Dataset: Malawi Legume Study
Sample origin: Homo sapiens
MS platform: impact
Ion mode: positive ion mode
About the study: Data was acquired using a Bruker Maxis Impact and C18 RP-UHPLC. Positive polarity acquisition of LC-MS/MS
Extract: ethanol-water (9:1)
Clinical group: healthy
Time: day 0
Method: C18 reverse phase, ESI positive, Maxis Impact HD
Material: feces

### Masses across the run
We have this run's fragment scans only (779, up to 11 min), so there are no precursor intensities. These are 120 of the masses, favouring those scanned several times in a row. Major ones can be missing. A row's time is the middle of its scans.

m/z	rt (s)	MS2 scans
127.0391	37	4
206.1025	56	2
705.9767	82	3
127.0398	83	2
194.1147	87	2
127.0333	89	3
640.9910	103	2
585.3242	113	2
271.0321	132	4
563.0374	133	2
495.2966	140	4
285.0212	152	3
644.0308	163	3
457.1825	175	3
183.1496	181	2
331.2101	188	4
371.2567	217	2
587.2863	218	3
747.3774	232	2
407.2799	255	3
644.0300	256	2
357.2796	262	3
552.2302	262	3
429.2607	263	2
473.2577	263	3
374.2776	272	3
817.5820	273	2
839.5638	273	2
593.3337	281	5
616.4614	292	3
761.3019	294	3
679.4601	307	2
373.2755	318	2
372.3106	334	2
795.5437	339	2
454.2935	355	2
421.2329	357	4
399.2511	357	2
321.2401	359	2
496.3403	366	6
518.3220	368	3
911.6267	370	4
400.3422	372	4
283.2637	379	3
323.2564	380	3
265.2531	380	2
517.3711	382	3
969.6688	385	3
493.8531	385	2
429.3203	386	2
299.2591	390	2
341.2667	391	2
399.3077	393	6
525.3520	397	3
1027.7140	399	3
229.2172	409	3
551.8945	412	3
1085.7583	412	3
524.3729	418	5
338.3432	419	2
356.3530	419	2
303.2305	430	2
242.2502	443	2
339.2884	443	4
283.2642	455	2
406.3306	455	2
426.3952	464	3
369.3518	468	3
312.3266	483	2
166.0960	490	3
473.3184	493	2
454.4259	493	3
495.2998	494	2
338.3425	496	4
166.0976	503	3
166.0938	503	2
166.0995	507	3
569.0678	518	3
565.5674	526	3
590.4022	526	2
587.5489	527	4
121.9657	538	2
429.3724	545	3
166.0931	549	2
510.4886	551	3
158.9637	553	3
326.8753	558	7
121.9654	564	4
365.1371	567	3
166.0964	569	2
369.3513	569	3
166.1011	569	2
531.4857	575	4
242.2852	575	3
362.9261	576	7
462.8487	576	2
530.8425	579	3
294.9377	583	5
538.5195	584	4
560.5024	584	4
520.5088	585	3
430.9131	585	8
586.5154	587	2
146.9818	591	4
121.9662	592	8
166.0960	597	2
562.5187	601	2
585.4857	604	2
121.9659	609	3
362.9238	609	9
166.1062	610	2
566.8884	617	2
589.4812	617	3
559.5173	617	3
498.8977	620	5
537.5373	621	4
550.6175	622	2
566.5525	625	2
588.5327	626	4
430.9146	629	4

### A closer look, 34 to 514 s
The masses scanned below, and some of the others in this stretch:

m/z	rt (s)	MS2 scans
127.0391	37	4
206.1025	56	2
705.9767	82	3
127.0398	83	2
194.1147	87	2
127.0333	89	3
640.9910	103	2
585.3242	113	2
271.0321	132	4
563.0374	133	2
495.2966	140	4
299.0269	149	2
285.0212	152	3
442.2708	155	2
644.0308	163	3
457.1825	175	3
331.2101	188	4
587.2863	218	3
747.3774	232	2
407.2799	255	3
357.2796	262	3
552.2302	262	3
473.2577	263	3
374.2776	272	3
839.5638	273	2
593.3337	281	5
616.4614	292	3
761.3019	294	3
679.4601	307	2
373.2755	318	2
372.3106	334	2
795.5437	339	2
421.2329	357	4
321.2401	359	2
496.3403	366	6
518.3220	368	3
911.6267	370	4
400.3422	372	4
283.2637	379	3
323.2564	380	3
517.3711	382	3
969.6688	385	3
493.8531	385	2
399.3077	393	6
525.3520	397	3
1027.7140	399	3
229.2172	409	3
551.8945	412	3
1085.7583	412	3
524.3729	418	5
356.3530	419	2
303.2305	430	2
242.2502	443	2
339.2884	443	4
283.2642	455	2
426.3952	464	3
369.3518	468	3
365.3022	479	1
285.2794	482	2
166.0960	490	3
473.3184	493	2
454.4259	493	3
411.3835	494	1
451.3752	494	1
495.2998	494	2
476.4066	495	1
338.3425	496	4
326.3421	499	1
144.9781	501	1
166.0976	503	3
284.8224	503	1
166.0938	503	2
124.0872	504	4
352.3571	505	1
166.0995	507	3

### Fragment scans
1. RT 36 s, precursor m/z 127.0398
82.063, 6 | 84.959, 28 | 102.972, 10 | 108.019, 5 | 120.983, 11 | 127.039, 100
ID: Ion formula probably C6H7O3+. A better scan would help confirm this.

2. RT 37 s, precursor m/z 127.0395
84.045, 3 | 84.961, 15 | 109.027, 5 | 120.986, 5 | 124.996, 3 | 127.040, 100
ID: Ion formula probably C6H7O3+.

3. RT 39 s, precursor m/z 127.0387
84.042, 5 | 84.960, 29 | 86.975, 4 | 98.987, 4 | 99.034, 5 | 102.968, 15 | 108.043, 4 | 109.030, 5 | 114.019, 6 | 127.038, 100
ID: Ion formula probably C6H7O3+. A better scan would help confirm this.

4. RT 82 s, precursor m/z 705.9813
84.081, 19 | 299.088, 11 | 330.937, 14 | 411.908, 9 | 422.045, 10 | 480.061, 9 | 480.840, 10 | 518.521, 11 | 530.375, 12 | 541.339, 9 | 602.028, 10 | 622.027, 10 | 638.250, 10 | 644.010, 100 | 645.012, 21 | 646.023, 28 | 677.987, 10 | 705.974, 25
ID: Mass differences fit CO to 677.987. Small ions: 84.081 C5H10N+. Formula: undetermined. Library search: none.

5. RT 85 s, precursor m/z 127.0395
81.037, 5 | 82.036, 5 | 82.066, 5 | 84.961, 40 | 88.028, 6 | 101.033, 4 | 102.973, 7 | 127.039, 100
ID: Ion formula probably C6H7O3+. A better scan would help confirm this.

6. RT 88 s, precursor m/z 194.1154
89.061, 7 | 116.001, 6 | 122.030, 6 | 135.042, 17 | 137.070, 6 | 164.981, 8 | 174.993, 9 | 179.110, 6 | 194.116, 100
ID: Mass differences fit C3H9N to 135.042. Ion formula probably C9H17NNaO2+.

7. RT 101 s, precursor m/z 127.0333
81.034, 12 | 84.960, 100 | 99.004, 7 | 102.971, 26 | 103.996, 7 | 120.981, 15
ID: Likely inorganic or metal-containing ion.

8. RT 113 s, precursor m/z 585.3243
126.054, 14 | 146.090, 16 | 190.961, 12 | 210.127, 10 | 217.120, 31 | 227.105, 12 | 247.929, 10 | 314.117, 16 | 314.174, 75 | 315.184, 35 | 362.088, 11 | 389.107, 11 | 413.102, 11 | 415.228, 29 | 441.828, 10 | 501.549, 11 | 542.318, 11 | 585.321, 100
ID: Mass differences fit HNCO to 542.318. Likely formula C26H44N6O9 ([M+H]+, ion C26H45N6O9+). Likely class: Polypeptides. A better scan would help confirm this.
Candidates for C26H44N6O9 [M+H]+, with the chance of each:
0.12 CC(N)C(=O)NC(C(=O)NC(C(=O)N1CCCC1C(=O)N1CCCC1C(=O)NC(C(=O)O)C(C)O)C(C)O)C(C)C (in silico)
0.88 other

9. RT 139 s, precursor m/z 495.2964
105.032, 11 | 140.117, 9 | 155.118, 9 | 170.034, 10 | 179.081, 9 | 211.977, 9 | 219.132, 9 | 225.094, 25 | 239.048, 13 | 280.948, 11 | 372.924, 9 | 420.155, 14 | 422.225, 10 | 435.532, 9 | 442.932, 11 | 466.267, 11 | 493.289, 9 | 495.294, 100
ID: Ion formula C28H39N4O4+; adduct and structure open. A better scan would help confirm this.

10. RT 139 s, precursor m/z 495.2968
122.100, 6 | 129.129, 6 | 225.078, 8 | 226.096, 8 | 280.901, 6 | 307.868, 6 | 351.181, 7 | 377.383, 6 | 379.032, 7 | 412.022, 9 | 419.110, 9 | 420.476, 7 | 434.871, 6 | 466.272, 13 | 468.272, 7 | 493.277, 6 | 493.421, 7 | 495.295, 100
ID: Ion formula C28H39N4O4+; adduct and structure open. A better scan would help confirm this.

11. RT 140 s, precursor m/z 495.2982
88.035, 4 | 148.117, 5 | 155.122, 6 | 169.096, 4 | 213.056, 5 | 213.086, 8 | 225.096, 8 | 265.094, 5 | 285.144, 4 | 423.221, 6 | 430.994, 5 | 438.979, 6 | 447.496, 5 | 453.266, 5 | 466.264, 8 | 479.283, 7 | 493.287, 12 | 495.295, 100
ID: Ion formula C28H39N4O4+; adduct and structure open. A better scan would help confirm this.

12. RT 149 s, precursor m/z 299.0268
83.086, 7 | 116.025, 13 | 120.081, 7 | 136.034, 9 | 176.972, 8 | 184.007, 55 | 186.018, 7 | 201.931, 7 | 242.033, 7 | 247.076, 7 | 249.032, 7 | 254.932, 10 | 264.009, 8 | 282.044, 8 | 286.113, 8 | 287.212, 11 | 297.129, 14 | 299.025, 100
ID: Ion formula C10H11N4O3S2+; adduct and structure open. A better scan would help confirm this.

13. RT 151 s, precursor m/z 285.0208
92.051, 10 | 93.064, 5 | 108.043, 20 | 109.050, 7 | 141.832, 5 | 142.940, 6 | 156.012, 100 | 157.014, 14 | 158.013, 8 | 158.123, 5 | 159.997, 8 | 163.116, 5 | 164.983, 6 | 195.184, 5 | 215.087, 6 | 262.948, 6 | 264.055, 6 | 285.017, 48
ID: Tentatively Sulfaclozine, Nc1ccc(S(=O)(=O)Nc2cncc(Cl)n2)cc1 (C10H9ClN4O2S, [M+H]+). Likely class: Benzene and substituted derivatives.
Candidates for C10H9ClN4O2S [M+H]+, with the chance of each:
0.56 Sulfaclozine, Nc1ccc(S(=O)(=O)Nc2cncc(Cl)n2)cc1
0.36 Sulfachloropyridazine, Nc1ccc(S(=O)(=O)Nc2ccc(Cl)nn2)cc1
0.03 sulfachlorpyrazine, Nc1ccc(S(=O)(=O)Nc2cnc(Cl)cn2)cc1
0.05 other

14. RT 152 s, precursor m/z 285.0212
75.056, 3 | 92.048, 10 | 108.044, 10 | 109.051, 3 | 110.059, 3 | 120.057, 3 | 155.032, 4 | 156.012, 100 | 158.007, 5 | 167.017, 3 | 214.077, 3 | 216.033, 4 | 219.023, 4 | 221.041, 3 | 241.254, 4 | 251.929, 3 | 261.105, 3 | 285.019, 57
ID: [M+H]+ of C10H9ClN4O2S, probably Sulfachloropyridazine, Nc1ccc(S(=O)(=O)Nc2ccc(Cl)nn2)cc1. Likely class: Benzene and substituted derivatives.
Candidates for C10H9ClN4O2S [M+H]+, with the chance of each:
0.85 Sulfachloropyridazine, Nc1ccc(S(=O)(=O)Nc2ccc(Cl)nn2)cc1
0.04 Sulfaclozine, Nc1ccc(S(=O)(=O)Nc2cncc(Cl)n2)cc1
0.11 other

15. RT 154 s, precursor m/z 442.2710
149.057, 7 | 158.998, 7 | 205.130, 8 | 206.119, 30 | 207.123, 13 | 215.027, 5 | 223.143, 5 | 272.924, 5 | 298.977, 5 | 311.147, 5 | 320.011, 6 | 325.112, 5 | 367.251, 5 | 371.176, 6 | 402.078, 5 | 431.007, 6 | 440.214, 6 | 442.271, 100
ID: Ion formula probably C25H36N3O4+. A better scan would help confirm this.

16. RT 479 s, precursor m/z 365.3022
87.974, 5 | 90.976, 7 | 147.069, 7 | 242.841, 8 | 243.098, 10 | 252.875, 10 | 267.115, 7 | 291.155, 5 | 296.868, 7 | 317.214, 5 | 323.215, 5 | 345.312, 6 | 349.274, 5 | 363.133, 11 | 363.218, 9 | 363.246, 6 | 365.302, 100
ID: Ion formula probably C21H42NaO3+. Another ion of the same compound would help confirm this.

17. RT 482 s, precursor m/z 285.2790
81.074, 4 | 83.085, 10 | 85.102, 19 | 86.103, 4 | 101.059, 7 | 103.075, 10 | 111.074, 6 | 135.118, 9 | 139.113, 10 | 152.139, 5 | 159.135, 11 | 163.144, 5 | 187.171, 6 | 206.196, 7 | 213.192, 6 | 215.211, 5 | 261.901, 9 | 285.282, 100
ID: Small ions: 85.102 C6H13+, 83.085 C6H11+. Formula: undetermined. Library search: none.

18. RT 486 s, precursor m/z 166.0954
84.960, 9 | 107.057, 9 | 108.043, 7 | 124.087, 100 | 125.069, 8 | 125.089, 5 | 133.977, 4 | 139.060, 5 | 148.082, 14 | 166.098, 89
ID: Candidate ion formulas, none certain: C6H13N3NaO+, score 0.09. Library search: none.

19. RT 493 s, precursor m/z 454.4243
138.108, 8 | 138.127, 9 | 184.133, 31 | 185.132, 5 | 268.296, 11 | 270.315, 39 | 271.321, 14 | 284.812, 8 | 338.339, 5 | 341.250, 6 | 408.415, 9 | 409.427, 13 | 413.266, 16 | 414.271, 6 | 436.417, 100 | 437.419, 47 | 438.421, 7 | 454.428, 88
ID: Ion formula C28H56NO3+; adduct and structure open. A better scan would help confirm this.

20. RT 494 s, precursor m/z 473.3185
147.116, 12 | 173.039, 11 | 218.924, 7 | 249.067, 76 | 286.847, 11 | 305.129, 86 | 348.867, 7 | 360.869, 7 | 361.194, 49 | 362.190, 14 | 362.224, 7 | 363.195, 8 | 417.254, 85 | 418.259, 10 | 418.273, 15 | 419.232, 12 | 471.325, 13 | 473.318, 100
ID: Mass differences fit C4H8 to 417.254. Likely formula C29H45O3P ([M+H]+, ion C29H46O3P+). Likely class: Benzene and substituted derivatives.
Candidates for C29H45O3P [M+H]+, with the chance of each:
0.25 CC(C)(C)c1ccc(OP(C)(=O)Oc2ccc(C(C)(C)C)cc2C(C)(C)C)c(C(C)(C)C)c1
0.14 bis(2,4-ditert-butylphenyl) methyl phosphite, COP(Oc1ccc(C(C)(C)C)cc1C(C)(C)C)Oc1ccc(C(C)(C)C)cc1C(C)(C)C
0.11 Cc1cc(C(C)(C)C)c(OP(O)Oc2ccc(C(C)(C)C)cc2C(C)(C)C)c(C(C)(C)C)c1
0.50 other

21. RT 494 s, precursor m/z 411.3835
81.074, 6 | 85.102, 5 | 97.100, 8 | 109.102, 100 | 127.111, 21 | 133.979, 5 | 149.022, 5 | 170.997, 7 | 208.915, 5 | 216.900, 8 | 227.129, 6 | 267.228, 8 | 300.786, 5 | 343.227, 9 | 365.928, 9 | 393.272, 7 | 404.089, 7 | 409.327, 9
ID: Ion formula probably C26H51O3+.

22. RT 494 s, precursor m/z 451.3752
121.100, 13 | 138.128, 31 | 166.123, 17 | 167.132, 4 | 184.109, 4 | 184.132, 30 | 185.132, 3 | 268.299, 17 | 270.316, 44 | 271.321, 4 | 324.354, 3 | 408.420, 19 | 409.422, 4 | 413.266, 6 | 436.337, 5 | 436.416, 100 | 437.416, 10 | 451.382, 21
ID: Ion formula C26H52NaO4+; adduct and structure open. Another ion of the same compound would help confirm this. Much of the strong signal is not assigned to this ion.

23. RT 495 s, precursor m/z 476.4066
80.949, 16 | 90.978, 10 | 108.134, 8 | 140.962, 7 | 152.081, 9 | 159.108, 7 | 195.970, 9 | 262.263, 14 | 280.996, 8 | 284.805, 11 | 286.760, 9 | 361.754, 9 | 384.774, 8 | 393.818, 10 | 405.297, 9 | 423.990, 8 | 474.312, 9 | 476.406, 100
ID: Ion formula C28H55NNaO3+; adduct and structure open. Another ion of the same compound would help confirm this.

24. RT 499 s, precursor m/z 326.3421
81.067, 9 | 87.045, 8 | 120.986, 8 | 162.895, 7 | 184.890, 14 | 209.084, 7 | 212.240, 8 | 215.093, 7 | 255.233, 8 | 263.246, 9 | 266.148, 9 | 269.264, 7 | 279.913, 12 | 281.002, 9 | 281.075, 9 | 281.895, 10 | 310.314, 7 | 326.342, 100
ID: Ion formula probably C21H44NO+. A better scan would help confirm this.

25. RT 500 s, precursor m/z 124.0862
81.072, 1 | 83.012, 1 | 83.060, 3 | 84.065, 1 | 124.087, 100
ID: Ion formula C6H10N3+; adduct and structure open. A better scan would help confirm this.

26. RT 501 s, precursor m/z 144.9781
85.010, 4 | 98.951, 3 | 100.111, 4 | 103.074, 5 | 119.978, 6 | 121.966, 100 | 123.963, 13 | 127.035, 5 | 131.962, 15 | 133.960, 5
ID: Likely inorganic or metal-containing ion.

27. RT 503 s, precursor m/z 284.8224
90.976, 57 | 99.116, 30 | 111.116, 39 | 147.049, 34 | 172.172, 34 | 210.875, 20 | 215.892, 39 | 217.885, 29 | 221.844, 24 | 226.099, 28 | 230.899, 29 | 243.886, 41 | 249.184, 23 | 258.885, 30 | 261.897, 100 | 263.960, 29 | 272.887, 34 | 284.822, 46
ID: Formula: undetermined. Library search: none.

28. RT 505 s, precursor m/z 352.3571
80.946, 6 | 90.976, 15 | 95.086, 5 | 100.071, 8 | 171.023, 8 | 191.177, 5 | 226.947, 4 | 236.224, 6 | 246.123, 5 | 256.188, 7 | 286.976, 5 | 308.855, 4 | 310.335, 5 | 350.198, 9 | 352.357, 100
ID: Ion formula probably C23H46NO+. A better scan would help confirm this.

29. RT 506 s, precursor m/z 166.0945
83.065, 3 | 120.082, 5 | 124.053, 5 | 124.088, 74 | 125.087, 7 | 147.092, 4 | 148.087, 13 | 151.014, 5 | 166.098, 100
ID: Candidate ion formulas, none certain: C6H13N3NaO+, score 0.10. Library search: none.

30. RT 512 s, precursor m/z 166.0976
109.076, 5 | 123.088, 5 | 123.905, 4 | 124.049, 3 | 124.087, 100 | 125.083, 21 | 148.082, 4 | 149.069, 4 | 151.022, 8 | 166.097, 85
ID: Mass differences fit C2H2O to 124.087. Likely formula C8H11N3O ([M+H]+, ion C8H12N3O+).
Candidates for C8H11N3O [M+H]+, with the chance of each:
0.09 N-(2,5-dimethylpyrimidin-4-yl)acetamide, CC(=O)Nc1nc(C)ncc1C (in silico)
0.04 CC(=O)Nc1cnc(C)nc1C (in silico)
0.04 CC(=O)Nc1nc(C)cnc1C (in silico)
0.83 other

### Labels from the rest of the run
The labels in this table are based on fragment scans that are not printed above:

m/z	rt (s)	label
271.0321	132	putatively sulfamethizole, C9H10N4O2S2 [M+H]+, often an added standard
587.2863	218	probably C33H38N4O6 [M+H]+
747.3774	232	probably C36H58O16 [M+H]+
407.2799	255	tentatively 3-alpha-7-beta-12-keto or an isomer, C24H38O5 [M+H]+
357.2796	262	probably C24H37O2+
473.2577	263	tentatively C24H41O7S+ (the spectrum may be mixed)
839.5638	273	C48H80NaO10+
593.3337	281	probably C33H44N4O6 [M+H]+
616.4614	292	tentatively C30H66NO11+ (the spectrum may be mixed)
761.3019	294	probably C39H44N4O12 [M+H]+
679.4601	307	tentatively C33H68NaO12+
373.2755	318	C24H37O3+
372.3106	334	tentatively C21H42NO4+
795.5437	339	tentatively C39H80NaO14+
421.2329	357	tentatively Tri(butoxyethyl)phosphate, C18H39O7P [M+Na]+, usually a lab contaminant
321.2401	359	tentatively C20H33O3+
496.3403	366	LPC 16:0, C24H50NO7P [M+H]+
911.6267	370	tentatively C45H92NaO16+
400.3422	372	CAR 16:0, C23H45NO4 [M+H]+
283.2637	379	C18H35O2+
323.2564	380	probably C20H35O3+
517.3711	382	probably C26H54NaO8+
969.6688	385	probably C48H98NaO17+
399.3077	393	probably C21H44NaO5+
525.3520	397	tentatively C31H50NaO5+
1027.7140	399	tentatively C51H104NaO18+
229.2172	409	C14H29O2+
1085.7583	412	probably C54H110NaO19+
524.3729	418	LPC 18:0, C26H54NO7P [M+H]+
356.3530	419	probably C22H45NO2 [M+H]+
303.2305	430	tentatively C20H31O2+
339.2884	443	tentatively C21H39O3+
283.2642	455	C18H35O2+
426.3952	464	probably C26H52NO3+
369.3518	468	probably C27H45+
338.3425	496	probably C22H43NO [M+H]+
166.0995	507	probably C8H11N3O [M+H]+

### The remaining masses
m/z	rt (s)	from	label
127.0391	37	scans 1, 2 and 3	tentatively C6H7O3+
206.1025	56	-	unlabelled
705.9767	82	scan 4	unlabelled
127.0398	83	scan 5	tentatively C6H7O3+
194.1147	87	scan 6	tentatively C9H17NNaO2+
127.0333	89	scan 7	probably an inorganic or metal-containing ion
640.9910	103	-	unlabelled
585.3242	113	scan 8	probably C26H44N6O9 [M+H]+
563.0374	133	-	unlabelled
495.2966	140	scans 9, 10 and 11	probably C28H39N4O4+
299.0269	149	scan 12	probably C10H11N4O3S2+
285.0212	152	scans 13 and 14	likely Sulfachloropyridazine, C10H9ClN4O2S [M+H]+, often an added standard
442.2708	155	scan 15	tentatively C25H36N3O4+
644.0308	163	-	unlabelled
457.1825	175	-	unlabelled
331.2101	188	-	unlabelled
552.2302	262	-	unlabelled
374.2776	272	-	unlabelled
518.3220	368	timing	probably [M+Na]+ of the molecule that gives 496.3403 (LPC 16:0)
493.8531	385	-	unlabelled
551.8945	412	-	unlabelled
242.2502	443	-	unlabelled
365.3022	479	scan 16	tentatively C21H42NaO3+
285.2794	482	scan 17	unlabelled
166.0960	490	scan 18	unlabelled
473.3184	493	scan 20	probably C29H45O3P [M+H]+
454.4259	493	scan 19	probably C28H56NO3+
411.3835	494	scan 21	tentatively C26H51O3+
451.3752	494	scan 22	probably C26H52NaO4+ (the spectrum may be mixed)
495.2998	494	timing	probably [M+Na]+ of the molecule that gives 473.3184 (C29H45O3P)
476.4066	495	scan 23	probably C28H55NNaO3+
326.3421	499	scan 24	tentatively C21H44NO+
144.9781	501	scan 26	probably an inorganic or metal-containing ion
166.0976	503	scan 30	probably C8H11N3O [M+H]+
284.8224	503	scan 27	unlabelled
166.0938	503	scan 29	unlabelled
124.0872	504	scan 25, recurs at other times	probably C6H10N3+ (perhaps background, or a peak's tail)
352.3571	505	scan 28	tentatively C23H46NO+

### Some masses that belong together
- At 366 s, 2 masses probably come from one molecule, LPC 16:0 (C24H50NO7P): 496.3403 [M+H]+ and 518.3220 [M+Na]+.
- At 493 s, 2 masses probably come from one molecule, C29H45O3P: 473.3184 [M+H]+ and 495.2998 [M+Na]+.